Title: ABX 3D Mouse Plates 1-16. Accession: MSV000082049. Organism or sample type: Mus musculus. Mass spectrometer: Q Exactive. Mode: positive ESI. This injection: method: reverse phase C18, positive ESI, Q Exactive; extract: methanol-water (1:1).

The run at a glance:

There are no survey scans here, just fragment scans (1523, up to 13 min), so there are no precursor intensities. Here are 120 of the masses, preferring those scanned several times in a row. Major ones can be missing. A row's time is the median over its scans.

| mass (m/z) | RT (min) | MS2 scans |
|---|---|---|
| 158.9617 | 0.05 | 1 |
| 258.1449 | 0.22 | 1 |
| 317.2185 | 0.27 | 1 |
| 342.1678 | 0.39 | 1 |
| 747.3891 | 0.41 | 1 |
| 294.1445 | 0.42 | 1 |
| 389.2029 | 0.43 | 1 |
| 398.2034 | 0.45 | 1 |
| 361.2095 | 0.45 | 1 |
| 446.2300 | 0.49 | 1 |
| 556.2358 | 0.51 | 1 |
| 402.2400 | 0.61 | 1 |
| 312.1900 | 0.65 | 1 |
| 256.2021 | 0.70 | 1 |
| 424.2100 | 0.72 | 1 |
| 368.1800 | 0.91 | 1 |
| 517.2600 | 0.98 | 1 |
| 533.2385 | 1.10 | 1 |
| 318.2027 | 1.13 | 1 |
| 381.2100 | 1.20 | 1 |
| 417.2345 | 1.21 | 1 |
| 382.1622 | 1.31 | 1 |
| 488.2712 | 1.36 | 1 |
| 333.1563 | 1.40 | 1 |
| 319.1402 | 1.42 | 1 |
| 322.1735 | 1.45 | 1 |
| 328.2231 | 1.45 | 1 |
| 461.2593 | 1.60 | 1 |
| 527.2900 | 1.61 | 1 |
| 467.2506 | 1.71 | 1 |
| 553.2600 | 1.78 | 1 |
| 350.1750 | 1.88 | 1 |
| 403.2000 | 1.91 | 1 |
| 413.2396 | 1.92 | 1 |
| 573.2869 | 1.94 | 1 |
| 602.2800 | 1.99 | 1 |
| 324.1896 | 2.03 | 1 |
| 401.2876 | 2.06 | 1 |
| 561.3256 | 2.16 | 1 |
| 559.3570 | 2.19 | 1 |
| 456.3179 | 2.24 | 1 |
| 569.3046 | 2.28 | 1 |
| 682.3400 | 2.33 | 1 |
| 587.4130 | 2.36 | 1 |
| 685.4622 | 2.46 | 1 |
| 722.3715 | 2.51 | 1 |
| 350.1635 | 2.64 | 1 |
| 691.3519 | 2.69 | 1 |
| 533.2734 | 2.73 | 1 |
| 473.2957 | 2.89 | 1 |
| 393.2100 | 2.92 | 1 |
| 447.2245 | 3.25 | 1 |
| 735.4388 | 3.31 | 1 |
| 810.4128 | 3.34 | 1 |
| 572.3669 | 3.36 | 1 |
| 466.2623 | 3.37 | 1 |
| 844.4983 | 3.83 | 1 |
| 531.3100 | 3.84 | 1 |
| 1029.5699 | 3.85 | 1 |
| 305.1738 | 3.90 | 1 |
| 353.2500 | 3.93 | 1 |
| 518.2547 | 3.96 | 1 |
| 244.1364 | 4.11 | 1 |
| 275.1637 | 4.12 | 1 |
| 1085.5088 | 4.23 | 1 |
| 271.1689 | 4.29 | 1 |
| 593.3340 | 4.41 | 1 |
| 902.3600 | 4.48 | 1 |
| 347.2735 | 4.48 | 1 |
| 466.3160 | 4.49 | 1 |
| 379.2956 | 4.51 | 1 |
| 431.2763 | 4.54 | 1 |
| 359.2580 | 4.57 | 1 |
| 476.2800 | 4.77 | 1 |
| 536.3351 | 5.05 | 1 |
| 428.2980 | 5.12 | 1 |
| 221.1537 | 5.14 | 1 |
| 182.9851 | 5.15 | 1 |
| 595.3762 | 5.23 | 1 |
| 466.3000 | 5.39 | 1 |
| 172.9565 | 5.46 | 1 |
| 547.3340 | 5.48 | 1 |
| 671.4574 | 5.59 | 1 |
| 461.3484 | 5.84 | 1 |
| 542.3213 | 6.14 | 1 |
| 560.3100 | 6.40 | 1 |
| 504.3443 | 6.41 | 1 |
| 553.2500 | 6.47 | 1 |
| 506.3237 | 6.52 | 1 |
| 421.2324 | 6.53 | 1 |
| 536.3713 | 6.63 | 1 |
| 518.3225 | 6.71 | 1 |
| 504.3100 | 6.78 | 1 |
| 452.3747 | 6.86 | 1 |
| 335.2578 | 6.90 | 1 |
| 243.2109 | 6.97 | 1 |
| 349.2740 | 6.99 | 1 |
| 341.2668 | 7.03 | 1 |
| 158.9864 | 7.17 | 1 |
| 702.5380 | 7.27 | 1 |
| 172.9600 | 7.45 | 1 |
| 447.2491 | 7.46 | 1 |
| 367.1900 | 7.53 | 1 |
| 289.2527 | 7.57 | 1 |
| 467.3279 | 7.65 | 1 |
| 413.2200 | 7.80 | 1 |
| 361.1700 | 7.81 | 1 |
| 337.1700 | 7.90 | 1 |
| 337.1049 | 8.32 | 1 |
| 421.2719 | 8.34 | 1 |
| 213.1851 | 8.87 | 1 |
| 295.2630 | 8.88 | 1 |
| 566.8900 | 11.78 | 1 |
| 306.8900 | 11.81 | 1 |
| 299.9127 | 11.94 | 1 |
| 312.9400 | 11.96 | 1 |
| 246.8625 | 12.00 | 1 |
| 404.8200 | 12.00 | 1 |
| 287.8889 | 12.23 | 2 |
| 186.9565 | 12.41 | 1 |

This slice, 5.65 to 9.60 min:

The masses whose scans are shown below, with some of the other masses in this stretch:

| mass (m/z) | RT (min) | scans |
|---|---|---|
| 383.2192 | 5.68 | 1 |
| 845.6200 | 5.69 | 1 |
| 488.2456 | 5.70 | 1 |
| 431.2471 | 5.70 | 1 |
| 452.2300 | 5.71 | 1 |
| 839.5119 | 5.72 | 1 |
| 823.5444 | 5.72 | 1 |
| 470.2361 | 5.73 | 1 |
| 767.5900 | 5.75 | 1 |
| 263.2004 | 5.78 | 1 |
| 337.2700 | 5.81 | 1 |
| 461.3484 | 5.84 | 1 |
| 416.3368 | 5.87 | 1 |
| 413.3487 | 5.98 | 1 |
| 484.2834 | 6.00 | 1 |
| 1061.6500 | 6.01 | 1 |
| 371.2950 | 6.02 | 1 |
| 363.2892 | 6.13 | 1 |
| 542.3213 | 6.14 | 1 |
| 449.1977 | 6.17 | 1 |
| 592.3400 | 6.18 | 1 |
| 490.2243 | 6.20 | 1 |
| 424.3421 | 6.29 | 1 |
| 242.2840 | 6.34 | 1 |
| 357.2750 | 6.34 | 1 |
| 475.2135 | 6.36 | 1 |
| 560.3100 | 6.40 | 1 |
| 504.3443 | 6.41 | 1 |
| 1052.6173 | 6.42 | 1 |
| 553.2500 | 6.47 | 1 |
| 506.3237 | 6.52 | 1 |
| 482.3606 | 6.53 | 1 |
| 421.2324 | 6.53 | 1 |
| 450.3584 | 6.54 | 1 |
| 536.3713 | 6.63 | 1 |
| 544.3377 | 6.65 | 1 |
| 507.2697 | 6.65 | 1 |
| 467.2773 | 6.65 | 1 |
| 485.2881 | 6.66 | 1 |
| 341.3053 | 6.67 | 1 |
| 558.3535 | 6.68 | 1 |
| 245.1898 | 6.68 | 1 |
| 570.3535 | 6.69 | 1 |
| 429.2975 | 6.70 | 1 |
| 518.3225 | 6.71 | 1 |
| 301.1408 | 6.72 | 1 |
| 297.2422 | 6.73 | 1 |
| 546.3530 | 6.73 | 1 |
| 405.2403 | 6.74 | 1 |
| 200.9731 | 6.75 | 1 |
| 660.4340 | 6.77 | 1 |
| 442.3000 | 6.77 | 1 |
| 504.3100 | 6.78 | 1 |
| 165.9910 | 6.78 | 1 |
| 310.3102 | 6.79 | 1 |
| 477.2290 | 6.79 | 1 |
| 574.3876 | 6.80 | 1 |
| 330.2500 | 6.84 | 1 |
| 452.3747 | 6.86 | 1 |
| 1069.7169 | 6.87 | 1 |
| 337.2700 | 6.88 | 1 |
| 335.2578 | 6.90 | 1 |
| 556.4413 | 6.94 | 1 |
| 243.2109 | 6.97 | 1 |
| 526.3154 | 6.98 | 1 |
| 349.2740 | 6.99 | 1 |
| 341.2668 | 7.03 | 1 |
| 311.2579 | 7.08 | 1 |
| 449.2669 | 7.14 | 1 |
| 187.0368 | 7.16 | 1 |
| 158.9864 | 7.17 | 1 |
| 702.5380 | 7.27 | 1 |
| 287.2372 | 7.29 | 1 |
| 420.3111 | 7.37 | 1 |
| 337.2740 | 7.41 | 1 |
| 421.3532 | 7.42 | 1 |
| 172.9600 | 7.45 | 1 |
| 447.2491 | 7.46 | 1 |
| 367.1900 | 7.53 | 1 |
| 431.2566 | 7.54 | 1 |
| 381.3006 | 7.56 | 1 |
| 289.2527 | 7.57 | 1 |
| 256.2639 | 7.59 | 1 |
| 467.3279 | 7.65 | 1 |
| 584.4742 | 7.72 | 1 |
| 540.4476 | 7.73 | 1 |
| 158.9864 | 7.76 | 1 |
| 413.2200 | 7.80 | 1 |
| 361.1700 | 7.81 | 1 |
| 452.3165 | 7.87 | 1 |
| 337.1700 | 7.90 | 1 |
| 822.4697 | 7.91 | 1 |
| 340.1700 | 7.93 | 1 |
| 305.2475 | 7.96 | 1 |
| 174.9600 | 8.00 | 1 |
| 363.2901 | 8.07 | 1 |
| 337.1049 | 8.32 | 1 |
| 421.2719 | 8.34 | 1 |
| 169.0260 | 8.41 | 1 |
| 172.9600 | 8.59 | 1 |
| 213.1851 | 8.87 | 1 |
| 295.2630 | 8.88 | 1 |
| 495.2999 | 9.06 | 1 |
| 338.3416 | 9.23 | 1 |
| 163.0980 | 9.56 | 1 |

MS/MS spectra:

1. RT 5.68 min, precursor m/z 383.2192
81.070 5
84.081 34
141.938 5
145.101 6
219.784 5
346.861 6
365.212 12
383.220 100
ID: Low-mass fragments fit 145.101 C11H13+, 84.081 C5H10N+, 81.070 C6H9+. No formula scored well. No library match.

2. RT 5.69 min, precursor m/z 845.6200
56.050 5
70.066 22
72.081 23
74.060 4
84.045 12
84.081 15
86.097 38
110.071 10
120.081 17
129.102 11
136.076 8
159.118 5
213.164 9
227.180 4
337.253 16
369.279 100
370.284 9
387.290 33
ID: Low-mass fragments fit 136.076 C8H10NO+, 120.081 C8H10N+, 110.071 C5H8N3+, 86.097 C5H12N+, 84.081 C5H10N+, 84.045 C4H6NO+, 72.081 C4H10N+, 70.066 C4H8N+. No formula scored well. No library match.

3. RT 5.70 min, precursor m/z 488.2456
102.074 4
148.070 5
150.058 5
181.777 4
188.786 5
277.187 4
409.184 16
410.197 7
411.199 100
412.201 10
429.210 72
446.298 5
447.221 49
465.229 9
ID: Best ion formula, uncertain: C28H31FN5O2+. This ion alone may not settle the call. Confidence 0.52.
Assigned peaks:
447.221 = C26H28FN4O2+ (C2H3N lost)
429.210 = C26H26FN4O+ (C2H5NO lost)
411.199 = C26H24FN4+ (C2H7NO2 lost)
409.184 = C26H22FN4+

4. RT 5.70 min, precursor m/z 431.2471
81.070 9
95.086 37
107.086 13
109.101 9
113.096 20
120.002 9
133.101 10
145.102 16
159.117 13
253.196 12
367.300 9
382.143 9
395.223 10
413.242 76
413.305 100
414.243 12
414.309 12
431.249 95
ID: Best ion formula, uncertain: C28H32FN2O+. A better scan would help confirm this.

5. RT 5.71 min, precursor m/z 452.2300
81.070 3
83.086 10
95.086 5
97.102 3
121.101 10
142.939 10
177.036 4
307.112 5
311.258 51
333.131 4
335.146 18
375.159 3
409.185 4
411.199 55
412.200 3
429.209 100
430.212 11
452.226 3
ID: Low-mass fragments fit 121.101 C9H13+, 95.086 C7H11+, 83.086 C6H11+. No formula scored well. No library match.

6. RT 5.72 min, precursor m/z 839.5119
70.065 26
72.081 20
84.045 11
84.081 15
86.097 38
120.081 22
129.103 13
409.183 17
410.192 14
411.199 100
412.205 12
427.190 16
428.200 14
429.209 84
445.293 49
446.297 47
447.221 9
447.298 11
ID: Low-mass fragments fit 120.081 C8H10N+, 86.097 C5H12N+, 84.081 C5H10N+, 84.045 C4H6NO+, 72.081 C4H10N+, 70.065 C4H8N+. No formula scored well. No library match.

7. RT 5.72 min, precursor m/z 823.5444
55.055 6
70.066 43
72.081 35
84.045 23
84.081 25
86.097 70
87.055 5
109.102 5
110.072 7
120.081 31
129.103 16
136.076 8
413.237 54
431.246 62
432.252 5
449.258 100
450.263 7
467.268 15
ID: Low-mass fragments fit 136.076 C8H10NO+, 120.081 C8H10N+, 110.072 C5H8N3+, 87.055 C3H7N2O+, 86.097 C5H12N+, 84.081 C5H10N+, 84.045 C4H6NO+, 72.081 C4H10N+, 70.066 C4H8N+, 55.055 C4H7+. No formula scored well. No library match.

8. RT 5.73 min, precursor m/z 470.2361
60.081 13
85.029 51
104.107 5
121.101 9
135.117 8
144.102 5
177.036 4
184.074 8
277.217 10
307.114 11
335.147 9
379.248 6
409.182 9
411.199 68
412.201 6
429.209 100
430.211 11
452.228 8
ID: Tentative formulas, best first: C27H36NO4S+, score 0.65. Under C27H36NO4S+: assigned product ions: 452.228 C27H34NO3S+, 429.209 C25H33O4S+, 411.199 C25H31O3S+, 409.182 C25H29O3S+, 379.248 C26H35S+, 335.147 C22H23OS+, 307.114 C20H19OS+, 277.217 C18H29O2+, 144.102 C7H14NO2+, 135.117 C10H15+, 121.101 C9H13+, 104.107 C5H14NO+, 85.029 C4H5O2+, 60.081 C3H10N+. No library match.

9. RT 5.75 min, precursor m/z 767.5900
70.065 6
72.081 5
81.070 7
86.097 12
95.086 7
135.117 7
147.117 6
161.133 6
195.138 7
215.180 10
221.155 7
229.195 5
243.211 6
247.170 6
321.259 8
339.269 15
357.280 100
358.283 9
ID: Low-mass fragments fit 161.133 C12H17+, 147.117 C11H15+, 135.117 C10H15+, 95.086 C7H11+, 86.097 C5H12N+, 81.070 C6H9+, 72.081 C4H10N+, 70.065 C4H8N+. No formula scored well. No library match.

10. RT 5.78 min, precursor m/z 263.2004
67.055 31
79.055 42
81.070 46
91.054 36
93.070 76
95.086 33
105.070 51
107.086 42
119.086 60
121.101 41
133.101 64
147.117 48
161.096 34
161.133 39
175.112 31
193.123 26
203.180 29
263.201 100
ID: Tentatively the lipid FA 17:3;O (C17H28O3, [M+H-H2O]+). Confidence 0.69.
Assigned peaks:
263.201 = C17H27O2+ (precursor)
203.180 = C15H23+ (C2H4O2 lost)
193.123 = C12H17O2+ (C5H10 lost)
175.112 = C12H15O+ (C5H12O lost)
161.133 = C12H17+
161.096 = C11H13O+
147.117 = C11H15+
133.101 = C10H13+
121.101 = C9H13+
119.086 = C9H11+
107.086 = C8H11+
105.070 = C8H9+
95.086 = C7H11+
93.070 = C7H9+
91.054 = C7H7+
81.070 = C6H9+
79.055 = C6H7+
67.055 = C5H7+

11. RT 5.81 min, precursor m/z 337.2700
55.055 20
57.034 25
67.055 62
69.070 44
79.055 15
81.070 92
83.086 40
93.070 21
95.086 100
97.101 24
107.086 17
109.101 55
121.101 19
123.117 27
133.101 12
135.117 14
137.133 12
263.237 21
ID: Low-mass fragments fit 137.133 C10H17+, 135.117 C10H15+, 133.101 C10H13+, 123.117 C9H15+, 121.101 C9H13+, 109.101 C8H13+, 107.086 C8H11+, 97.101 C7H13+, 95.086 C7H11+, 93.070 C7H9+, 83.086 C6H11+, 81.070 C6H9+, 79.055 C6H7+, 69.070 C5H9+, 67.055 C5H7+, 57.034 C3H5O+, 55.055 C4H7+. No formula scored well. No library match.

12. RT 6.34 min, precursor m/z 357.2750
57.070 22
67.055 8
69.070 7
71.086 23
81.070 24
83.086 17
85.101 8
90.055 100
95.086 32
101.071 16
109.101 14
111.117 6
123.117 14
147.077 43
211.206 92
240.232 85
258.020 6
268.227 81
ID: C19H37N2O4+; most likely C19H36N2O4 as [M+H]+. No structure assigned. Confidence 0.99. Likely class: Carboxylic acids and derivatives.
Candidates for C19H36N2O4 [M+H]+, with the chance of each:
CCCCCCCCCCCCCC(=O)NCC(=O)NC(C)C(=O)O (in silico) 13%
CCCCCCCCCCCCCC(=O)NC(C)C(=O)NCC(=O)O (in silico) 9%
something else 78%
Assigned peaks:
268.227 = C16H30NO2+ (C3H7NO2 lost)
240.232 = C15H30NO+
211.206 = C14H27O+
147.077 = C5H11N2O3+
123.117 = C9H15+
111.117 = C8H15+
109.101 = C8H13+
101.071 = C4H9N2O+
95.086 = C7H11+
90.055 = C3H8NO2+
85.101 = C6H13+
83.086 = C6H11+
81.070 = C6H9+
71.086 = C5H11+
69.070 = C5H9+
67.055 = C5H7+
57.070 = C4H9+

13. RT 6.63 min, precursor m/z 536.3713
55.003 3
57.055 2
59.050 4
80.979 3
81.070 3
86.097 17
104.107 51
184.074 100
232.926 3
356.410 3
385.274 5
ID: [M+H]+ of LPC 19:1, C27H54NO7P (rule-based lipid annotation). The chain is known only by its carbons and double bonds.
Assigned peaks:
385.274 = C25H37O3+
184.074 = C5H15NO4P+
104.107 = C5H14NO+
86.097 = C5H12N+
59.050 = C3H7O+

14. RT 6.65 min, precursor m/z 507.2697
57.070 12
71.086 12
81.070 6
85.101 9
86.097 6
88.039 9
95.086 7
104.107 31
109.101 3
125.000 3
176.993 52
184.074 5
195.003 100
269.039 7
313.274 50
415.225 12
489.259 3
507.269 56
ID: Likely the lipid LPG 16:0 (C22H45O9P, [M+Na]+). Confidence 0.90.
Assigned peaks:
507.269 = C22H45NaO9P+ (precursor)
415.225 = C21H36O6P+
313.274 = C19H37O3+
195.003 = C3H9NaO6P+
176.993 = C3H7NaO5P+
95.086 = C7H11+
85.101 = C6H13+
81.070 = C6H9+
71.086 = C5H11+
57.070 = C4H9+

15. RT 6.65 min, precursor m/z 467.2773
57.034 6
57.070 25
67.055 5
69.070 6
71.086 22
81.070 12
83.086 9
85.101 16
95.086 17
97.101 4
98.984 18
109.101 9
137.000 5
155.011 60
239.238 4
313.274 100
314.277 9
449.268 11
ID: Appears at about the same time as scan 14, and the two masses fit one molecule, C22H45O9P, as [M+Na]+ there and [M+H-H2O]+ here. That would make the ion C22H44O8P+.
Assigned peaks:
449.268 = C22H42O7P+ (H2O lost)
313.274 = C19H37O3+
155.011 = C3H8O5P+
137.000 = C3H6O4P+
109.101 = C8H13+
98.984 = H4O4P+
97.101 = C7H13+
95.086 = C7H11+
85.101 = C6H13+
83.086 = C6H11+
81.070 = C6H9+
71.086 = C5H11+
69.070 = C5H9+
67.055 = C5H7+
57.070 = C4H9+
57.034 = C3H5O+

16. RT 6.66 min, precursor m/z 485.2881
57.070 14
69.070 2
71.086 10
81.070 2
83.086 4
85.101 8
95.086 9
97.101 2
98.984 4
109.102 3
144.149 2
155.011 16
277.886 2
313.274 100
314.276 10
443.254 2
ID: Comes out with scan 14, and the two masses fit one molecule, C22H45O9P, as [M+Na]+ there and [M+H]+ here. Tentatively the lipid LPG 16:0 (C22H45O9P, [M+H]+). Confidence 0.66.
Assigned peaks:
313.274 = C19H37O3+
155.011 = C3H8O5P+
98.984 = H4O4P+
95.086 = C7H11+
85.101 = C6H13+
71.086 = C5H11+
57.070 = C4H9+

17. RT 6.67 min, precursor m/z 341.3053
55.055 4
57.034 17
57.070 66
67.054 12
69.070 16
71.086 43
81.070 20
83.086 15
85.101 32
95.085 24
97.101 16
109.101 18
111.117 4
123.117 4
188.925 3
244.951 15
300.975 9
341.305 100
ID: Likely the lipid MG 18:0 (C21H42O4, [M+H-H2O]+). Confidence 0.81.
Assigned peaks:
341.305 = C21H41O3+ (precursor)
123.117 = C9H15+
111.117 = C8H15+
109.101 = C8H13+
97.101 = C7H13+
95.085 = C7H11+
85.101 = C6H13+
83.086 = C6H11+
81.070 = C6H9+
71.086 = C5H11+
69.070 = C5H9+
67.054 = C5H7+
57.070 = C4H9+
57.034 = C3H5O+
55.055 = C4H7+

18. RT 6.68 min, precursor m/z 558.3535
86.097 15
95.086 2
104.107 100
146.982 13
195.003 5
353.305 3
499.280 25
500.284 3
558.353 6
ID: Appears at about the same time as scan 13, and the two masses fit one molecule, C27H54NO7P, as [M+H]+ there and [M+Na]+ here. Tentatively the lipid LPC 19:1 (C27H54NO7P, [M+Na]+). Confidence 0.50.
Assigned peaks:
558.353 = C27H54NNaO7P+ (precursor)
499.280 = C24H45NaO7P+ (C3H9N lost)
195.003 = C3H9NaO6P+
146.982 = C2H5NaO4P+
104.107 = C5H14NO+
86.097 = C5H12N+

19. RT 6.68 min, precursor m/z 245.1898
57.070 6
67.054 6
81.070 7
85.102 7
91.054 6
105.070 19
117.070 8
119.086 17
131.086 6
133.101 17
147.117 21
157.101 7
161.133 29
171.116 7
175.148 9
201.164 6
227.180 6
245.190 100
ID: Neutral losses: H2O to 227.180. Low-mass fragments fit 161.133 C12H17+, 157.101 C12H13+, 147.117 C11H15+, 133.101 C10H13+, 131.086 C10H11+, 119.086 C9H11+, 117.070 C9H9+, 105.070 C8H9+, 91.054 C7H7+, 85.102 C6H13+, 81.070 C6H9+, 67.054 C5H7+, 57.070 C4H9+. No formula scored well. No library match.

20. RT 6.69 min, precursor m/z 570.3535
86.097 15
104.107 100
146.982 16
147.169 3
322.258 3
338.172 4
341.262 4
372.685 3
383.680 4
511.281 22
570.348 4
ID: Tentatively the lipid LPC 20:2 (C28H54NO7P, [M+Na]+). Confidence 0.53.
Assigned peaks:
570.348 = C28H54NNaO7P+ (precursor)
511.281 = C25H45NaO7P+ (C3H9N lost)
146.982 = C2H5NaO4P+
104.107 = C5H14NO+
86.097 = C5H12N+

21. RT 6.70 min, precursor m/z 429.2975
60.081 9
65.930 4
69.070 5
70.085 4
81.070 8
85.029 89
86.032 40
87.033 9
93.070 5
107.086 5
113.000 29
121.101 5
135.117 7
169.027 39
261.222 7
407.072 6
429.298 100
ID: Best ion formula, uncertain: C25H42NaO4+. This ion alone may not settle the call. Confidence 0.60.
Assigned peaks:
429.298 = C25H42NaO4+ (precursor)
261.222 = C18H29O+
135.117 = C10H15+
121.101 = C9H13+
107.086 = C8H11+
93.070 = C7H9+
85.029 = C4H5O2+
81.070 = C6H9+
69.070 = C5H9+

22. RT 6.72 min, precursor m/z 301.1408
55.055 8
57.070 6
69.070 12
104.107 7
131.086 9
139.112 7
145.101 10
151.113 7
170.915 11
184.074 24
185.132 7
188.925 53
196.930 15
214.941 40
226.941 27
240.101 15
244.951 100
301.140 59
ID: Low-mass fragments fit 151.113 C10H15O+, 145.101 C11H13+, 139.112 C9H15O+, 131.086 C10H11+, 104.107 C5H14NO+, 69.070 C5H9+, 57.070 C4H9+, 55.055 C4H7+. No formula scored well. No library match.

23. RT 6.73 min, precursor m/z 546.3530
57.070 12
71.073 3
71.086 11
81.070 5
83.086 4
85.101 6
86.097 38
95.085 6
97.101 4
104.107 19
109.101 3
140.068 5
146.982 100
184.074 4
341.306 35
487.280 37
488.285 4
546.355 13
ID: C26H54NNaO7P+; most likely C26H54NO7P as [M+Na]+. No structure assigned. Confidence 1.00. Likely class: Glycerophospholipids.
Assigned peaks:
546.355 = C26H54NNaO7P+ (precursor)
487.280 = C23H45NaO7P+ (C3H9N lost)
341.306 = C21H41O3+
146.982 = C2H5NaO4P+
140.068 = C5H11NNaO2+
104.107 = C5H14NO+
97.101 = C7H13+
95.085 = C7H11+
86.097 = C5H12N+
85.101 = C6H13+
81.070 = C6H9+
71.086 = C5H11+
57.070 = C4H9+

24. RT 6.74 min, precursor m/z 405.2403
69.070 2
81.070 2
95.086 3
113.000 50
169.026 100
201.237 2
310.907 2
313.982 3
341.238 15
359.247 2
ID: Best ion formula, uncertain: C25H34NaO3+. This ion alone may not settle the call. Confidence 0.80.
Assigned peaks:
169.026 = C9H6NaO2+

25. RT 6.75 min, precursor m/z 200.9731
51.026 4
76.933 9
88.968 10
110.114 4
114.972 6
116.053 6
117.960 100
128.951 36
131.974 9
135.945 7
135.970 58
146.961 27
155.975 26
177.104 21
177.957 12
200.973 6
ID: Likely inorganic or metal-containing ion. Confidence 0.80.

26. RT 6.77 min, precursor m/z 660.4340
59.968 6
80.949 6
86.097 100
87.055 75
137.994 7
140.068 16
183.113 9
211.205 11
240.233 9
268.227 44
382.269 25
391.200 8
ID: C35H58N5O7+; most likely C35H57N5O7 as [M+H]+. No structure assigned. Confidence 0.98. Likely class: Polypeptides.
Candidates for C35H57N5O7 [M+H]+, with the chance of each:
CCCCCCCCCCCCCC(=O)NCC(=O)NC(CC(N)=O)C(=O)NC(C(=O)NC(Cc1ccccc1)C(=O)O)C(C)CC (in silico) 17%
something else 83%
Assigned peaks:
268.227 = C16H30NO2+
240.233 = C15H30NO+
183.113 = C9H15N2O2+
137.994 = C4N3O3+
87.055 = C3H7N2O+
86.097 = C5H12N+

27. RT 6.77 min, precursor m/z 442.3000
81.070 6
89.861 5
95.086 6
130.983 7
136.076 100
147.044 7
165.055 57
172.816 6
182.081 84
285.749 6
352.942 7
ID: Low-mass fragments fit 136.076 C8H10NO+, 95.086 C7H11+, 81.070 C6H9+. No formula scored well. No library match.

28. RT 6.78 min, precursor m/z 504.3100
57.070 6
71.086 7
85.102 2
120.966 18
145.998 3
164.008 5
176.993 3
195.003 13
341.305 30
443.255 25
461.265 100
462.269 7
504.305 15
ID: Low-mass fragments fit 71.086 C5H11+, 57.070 C4H9+. Tentative formulas, best first: C25H47NO7P+, score 0.27. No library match.

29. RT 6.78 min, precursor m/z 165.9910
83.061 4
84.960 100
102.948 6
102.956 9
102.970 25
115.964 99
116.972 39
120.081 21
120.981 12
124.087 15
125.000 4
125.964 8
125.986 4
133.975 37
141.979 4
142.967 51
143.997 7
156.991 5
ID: Likely inorganic or metal-containing ion. Confidence 0.80.

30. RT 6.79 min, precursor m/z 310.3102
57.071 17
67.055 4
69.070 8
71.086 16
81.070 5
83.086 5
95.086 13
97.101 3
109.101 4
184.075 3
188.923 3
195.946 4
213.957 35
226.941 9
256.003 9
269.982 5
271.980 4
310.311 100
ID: Best ion formula, uncertain: C20H40NO+. A better scan would help confirm this. Confidence 0.82.
Assigned peaks:
310.311 = C20H40NO+ (precursor)
109.101 = C8H13+
97.101 = C7H13+
95.086 = C7H11+
83.086 = C6H11+
81.070 = C6H9+
71.086 = C5H11+
69.070 = C5H9+
67.055 = C5H7+
57.071 = C4H9+

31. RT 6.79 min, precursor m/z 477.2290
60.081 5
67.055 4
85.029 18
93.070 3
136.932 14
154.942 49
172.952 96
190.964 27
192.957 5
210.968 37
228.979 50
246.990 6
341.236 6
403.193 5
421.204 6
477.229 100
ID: Low-mass fragments fit 85.029 C4H5O2+, 60.081 C3H10N+. No formula scored well. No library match.

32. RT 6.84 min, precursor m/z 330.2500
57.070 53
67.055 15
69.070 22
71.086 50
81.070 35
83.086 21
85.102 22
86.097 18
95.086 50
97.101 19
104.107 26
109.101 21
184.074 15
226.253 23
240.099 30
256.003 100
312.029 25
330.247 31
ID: Low-mass fragments fit 109.101 C8H13+, 104.107 C5H14NO+, 97.101 C7H13+, 95.086 C7H11+, 86.097 C5H12N+, 85.102 C6H13+, 83.086 C6H11+, 81.070 C6H9+, 71.086 C5H11+, 69.070 C5H9+, 67.055 C5H7+, 57.070 C4H9+. No formula scored well. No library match.

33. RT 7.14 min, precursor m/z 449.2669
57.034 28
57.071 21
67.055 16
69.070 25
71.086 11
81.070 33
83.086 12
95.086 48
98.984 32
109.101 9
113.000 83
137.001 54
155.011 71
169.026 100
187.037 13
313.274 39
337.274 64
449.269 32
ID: Ion formula C27H38NaO4+; adduct and structure open. This ion alone may not settle the call. Confidence 0.95.
Assigned peaks:
449.269 = C27H38NaO4+ (precursor)
187.037 = C9H8NaO3+
169.026 = C9H6NaO2+
109.101 = C8H13+
95.086 = C7H11+
83.086 = C6H11+
81.070 = C6H9+
71.086 = C5H11+
69.070 = C5H9+
67.055 = C5H7+
57.071 = C4H9+
57.034 = C3H5O+

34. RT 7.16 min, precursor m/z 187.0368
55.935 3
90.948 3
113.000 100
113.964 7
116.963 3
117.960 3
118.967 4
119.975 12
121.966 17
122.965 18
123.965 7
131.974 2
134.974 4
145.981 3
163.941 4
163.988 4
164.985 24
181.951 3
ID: Ion formula C4H12O6P+; adduct and structure open. This ion alone may not settle the call. Confidence 0.95.
Assigned peaks:
113.000 = CH6O4P+ (C3H6O2 lost)

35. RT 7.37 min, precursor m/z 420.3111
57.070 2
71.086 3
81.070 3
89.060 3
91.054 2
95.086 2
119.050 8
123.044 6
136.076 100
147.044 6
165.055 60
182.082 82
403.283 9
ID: Ion formula C25H42NO4+; adduct and structure open. Confidence 1.00.
Assigned peaks:
403.283 = C25H39O4+ (NH3 lost)
182.082 = C9H12NO3+
165.055 = C9H9O3+
147.044 = C9H7O2+
136.076 = C8H10NO+
123.044 = C7H7O2+
119.050 = C8H7O+

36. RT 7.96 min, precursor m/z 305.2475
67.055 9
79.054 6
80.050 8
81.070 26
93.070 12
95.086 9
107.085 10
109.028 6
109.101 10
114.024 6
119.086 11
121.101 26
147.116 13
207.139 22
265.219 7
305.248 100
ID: Ion formula C20H33O2+; adduct and structure open. Confidence 0.99.
Assigned peaks:
305.248 = C20H33O2+ (precursor)
147.116 = C11H15+
121.101 = C9H13+
119.086 = C9H11+
109.101 = C8H13+
109.028 = C6H5O2+
107.085 = C8H11+
95.086 = C7H11+
93.070 = C7H9+
81.070 = C6H9+
79.054 = C6H7+
67.055 = C5H7+

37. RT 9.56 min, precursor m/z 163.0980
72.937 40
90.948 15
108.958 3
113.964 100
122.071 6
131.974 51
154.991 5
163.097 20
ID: Best ion formula, uncertain: C8H11N4+. This spectrum alone may not be enough to confirm it. Some main peaks are unassigned, so the spectrum may be mixed.

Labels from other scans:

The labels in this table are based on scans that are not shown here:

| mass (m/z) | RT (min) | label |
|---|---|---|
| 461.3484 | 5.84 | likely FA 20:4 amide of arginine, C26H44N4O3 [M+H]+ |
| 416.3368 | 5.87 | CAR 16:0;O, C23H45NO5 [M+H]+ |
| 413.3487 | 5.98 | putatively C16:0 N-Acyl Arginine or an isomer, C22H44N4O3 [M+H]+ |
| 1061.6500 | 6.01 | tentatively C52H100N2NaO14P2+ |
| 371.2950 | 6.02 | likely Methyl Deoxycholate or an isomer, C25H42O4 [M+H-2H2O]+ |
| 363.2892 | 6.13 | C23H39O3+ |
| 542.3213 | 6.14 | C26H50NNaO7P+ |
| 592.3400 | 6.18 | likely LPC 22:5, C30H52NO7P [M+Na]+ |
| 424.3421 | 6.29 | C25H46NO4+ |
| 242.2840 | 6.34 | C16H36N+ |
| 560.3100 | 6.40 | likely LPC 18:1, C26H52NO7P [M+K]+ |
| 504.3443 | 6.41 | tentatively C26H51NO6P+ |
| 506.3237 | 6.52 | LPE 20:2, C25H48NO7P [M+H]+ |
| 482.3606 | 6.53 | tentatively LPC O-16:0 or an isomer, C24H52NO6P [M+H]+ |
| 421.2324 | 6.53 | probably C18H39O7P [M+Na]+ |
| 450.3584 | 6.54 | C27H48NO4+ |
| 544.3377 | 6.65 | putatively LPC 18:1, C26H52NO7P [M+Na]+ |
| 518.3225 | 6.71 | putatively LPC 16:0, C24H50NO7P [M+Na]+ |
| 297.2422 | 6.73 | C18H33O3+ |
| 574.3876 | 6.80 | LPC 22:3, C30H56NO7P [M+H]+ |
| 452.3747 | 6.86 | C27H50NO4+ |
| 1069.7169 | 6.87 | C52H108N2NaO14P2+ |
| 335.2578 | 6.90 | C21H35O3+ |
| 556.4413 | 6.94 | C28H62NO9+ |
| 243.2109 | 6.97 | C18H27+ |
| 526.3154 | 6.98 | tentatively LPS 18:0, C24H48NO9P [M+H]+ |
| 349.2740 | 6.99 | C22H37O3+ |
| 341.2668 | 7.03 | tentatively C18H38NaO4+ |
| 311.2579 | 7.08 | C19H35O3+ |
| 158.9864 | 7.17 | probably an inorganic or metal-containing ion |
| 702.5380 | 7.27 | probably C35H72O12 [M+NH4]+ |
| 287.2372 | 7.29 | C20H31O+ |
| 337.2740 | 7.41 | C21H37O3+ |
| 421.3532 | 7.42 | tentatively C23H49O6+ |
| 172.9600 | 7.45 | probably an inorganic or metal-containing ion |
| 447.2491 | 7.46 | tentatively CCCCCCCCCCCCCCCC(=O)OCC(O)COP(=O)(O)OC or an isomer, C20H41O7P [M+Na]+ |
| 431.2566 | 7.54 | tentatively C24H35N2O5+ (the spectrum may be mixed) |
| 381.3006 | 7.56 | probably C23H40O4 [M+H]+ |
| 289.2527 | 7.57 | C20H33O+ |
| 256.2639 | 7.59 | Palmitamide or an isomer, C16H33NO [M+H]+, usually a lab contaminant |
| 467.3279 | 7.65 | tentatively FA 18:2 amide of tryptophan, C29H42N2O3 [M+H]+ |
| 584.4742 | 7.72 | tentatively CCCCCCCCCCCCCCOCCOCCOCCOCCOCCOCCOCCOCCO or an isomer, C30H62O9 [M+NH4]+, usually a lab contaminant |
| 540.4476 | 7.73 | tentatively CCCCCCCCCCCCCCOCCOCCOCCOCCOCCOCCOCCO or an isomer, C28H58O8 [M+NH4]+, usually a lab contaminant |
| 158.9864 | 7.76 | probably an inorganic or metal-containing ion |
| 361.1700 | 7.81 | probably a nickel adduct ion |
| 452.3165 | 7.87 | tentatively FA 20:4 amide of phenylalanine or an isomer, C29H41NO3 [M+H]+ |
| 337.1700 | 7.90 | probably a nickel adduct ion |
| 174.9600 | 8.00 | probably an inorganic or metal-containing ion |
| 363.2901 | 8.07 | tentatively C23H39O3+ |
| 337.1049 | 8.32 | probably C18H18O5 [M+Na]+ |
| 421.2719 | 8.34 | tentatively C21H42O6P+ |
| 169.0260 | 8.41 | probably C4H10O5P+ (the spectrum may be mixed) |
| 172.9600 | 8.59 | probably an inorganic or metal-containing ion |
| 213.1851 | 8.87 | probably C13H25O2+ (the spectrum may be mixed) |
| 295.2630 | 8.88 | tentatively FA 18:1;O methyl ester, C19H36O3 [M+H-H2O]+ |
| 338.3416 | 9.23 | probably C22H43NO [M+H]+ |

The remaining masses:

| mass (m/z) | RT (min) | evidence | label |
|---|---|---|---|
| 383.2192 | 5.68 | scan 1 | not assigned |
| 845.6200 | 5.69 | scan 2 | not assigned |
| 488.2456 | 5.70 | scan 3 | tentatively C28H31FN5O2+ |
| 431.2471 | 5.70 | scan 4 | tentatively C28H32FN2O+ |
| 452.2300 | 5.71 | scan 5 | not assigned |
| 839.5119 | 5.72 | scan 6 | not assigned |
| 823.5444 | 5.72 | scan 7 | not assigned |
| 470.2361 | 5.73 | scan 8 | not assigned |
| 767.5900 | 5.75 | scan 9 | not assigned |
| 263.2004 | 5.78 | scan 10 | tentatively FA 17:3;O, C17H28O3 [M+H-H2O]+ |
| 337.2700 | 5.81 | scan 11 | not assigned |
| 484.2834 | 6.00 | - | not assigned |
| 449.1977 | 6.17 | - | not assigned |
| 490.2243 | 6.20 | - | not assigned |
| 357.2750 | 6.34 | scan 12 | probably C19H36N2O4 [M+H]+ |
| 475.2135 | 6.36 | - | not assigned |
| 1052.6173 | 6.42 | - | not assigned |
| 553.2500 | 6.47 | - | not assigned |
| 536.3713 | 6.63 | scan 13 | LPC 19:1, C27H54NO7P [M+H]+ |
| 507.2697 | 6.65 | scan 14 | likely LPG 16:0, C22H45O9P [M+Na]+ |
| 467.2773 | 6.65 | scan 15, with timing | probably [M+H-H2O]+ of the molecule that gives 507.2697 (likely LPG 16:0) |
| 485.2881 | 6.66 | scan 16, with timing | probably [M+H]+ of the molecule that gives 507.2697 (likely LPG 16:0) |
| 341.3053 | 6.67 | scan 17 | likely MG 18:0, C21H42O4 [M+H-H2O]+ |
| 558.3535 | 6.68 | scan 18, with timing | probably [M+Na]+ of the molecule that gives 536.3713 (LPC 19:1) |
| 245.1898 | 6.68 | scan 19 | not assigned |
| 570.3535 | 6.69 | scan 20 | tentatively LPC 20:2, C28H54NO7P [M+Na]+ |
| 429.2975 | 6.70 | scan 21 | tentatively C25H42NaO4+ |
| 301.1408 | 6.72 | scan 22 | not assigned |
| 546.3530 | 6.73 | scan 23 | probably C26H54NO7P [M+Na]+ |
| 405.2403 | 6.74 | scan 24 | tentatively C25H34NaO3+ |
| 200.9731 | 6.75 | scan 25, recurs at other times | probably an inorganic or metal-containing ion (perhaps background, or a peak's tail) |
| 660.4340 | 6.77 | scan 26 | probably C35H57N5O7 [M+H]+ |
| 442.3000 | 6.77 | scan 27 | not assigned |
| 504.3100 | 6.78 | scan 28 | not assigned |
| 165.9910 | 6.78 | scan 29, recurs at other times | probably an inorganic or metal-containing ion (perhaps background, or a peak's tail) |
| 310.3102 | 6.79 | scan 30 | tentatively C20H40NO+ |
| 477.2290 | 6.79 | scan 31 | not assigned |
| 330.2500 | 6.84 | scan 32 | not assigned |
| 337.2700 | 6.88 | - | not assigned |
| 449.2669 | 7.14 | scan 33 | probably C27H38NaO4+ |
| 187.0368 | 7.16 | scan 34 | probably C4H12O6P+ |
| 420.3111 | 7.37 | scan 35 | C25H42NO4+ |
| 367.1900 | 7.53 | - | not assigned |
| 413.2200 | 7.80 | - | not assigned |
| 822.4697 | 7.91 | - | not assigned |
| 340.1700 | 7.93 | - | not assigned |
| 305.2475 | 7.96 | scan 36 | C20H33O2+ |
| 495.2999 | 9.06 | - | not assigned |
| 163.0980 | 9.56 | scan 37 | tentatively C8H11N4+ (the spectrum may be mixed) |

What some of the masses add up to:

- At 6.63 min, 2 masses probably come from one molecule, LPC 19:1 (C27H54NO7P): 536.3713 [M+H]+ and 558.3535 [M+Na]+.
- At 6.65 min, 3 masses probably come from one molecule, likely LPG 16:0 (C22H45O9P): 507.2697 [M+Na]+, 485.2881 [M+H]+ and 467.2773 [M+H-H2O]+.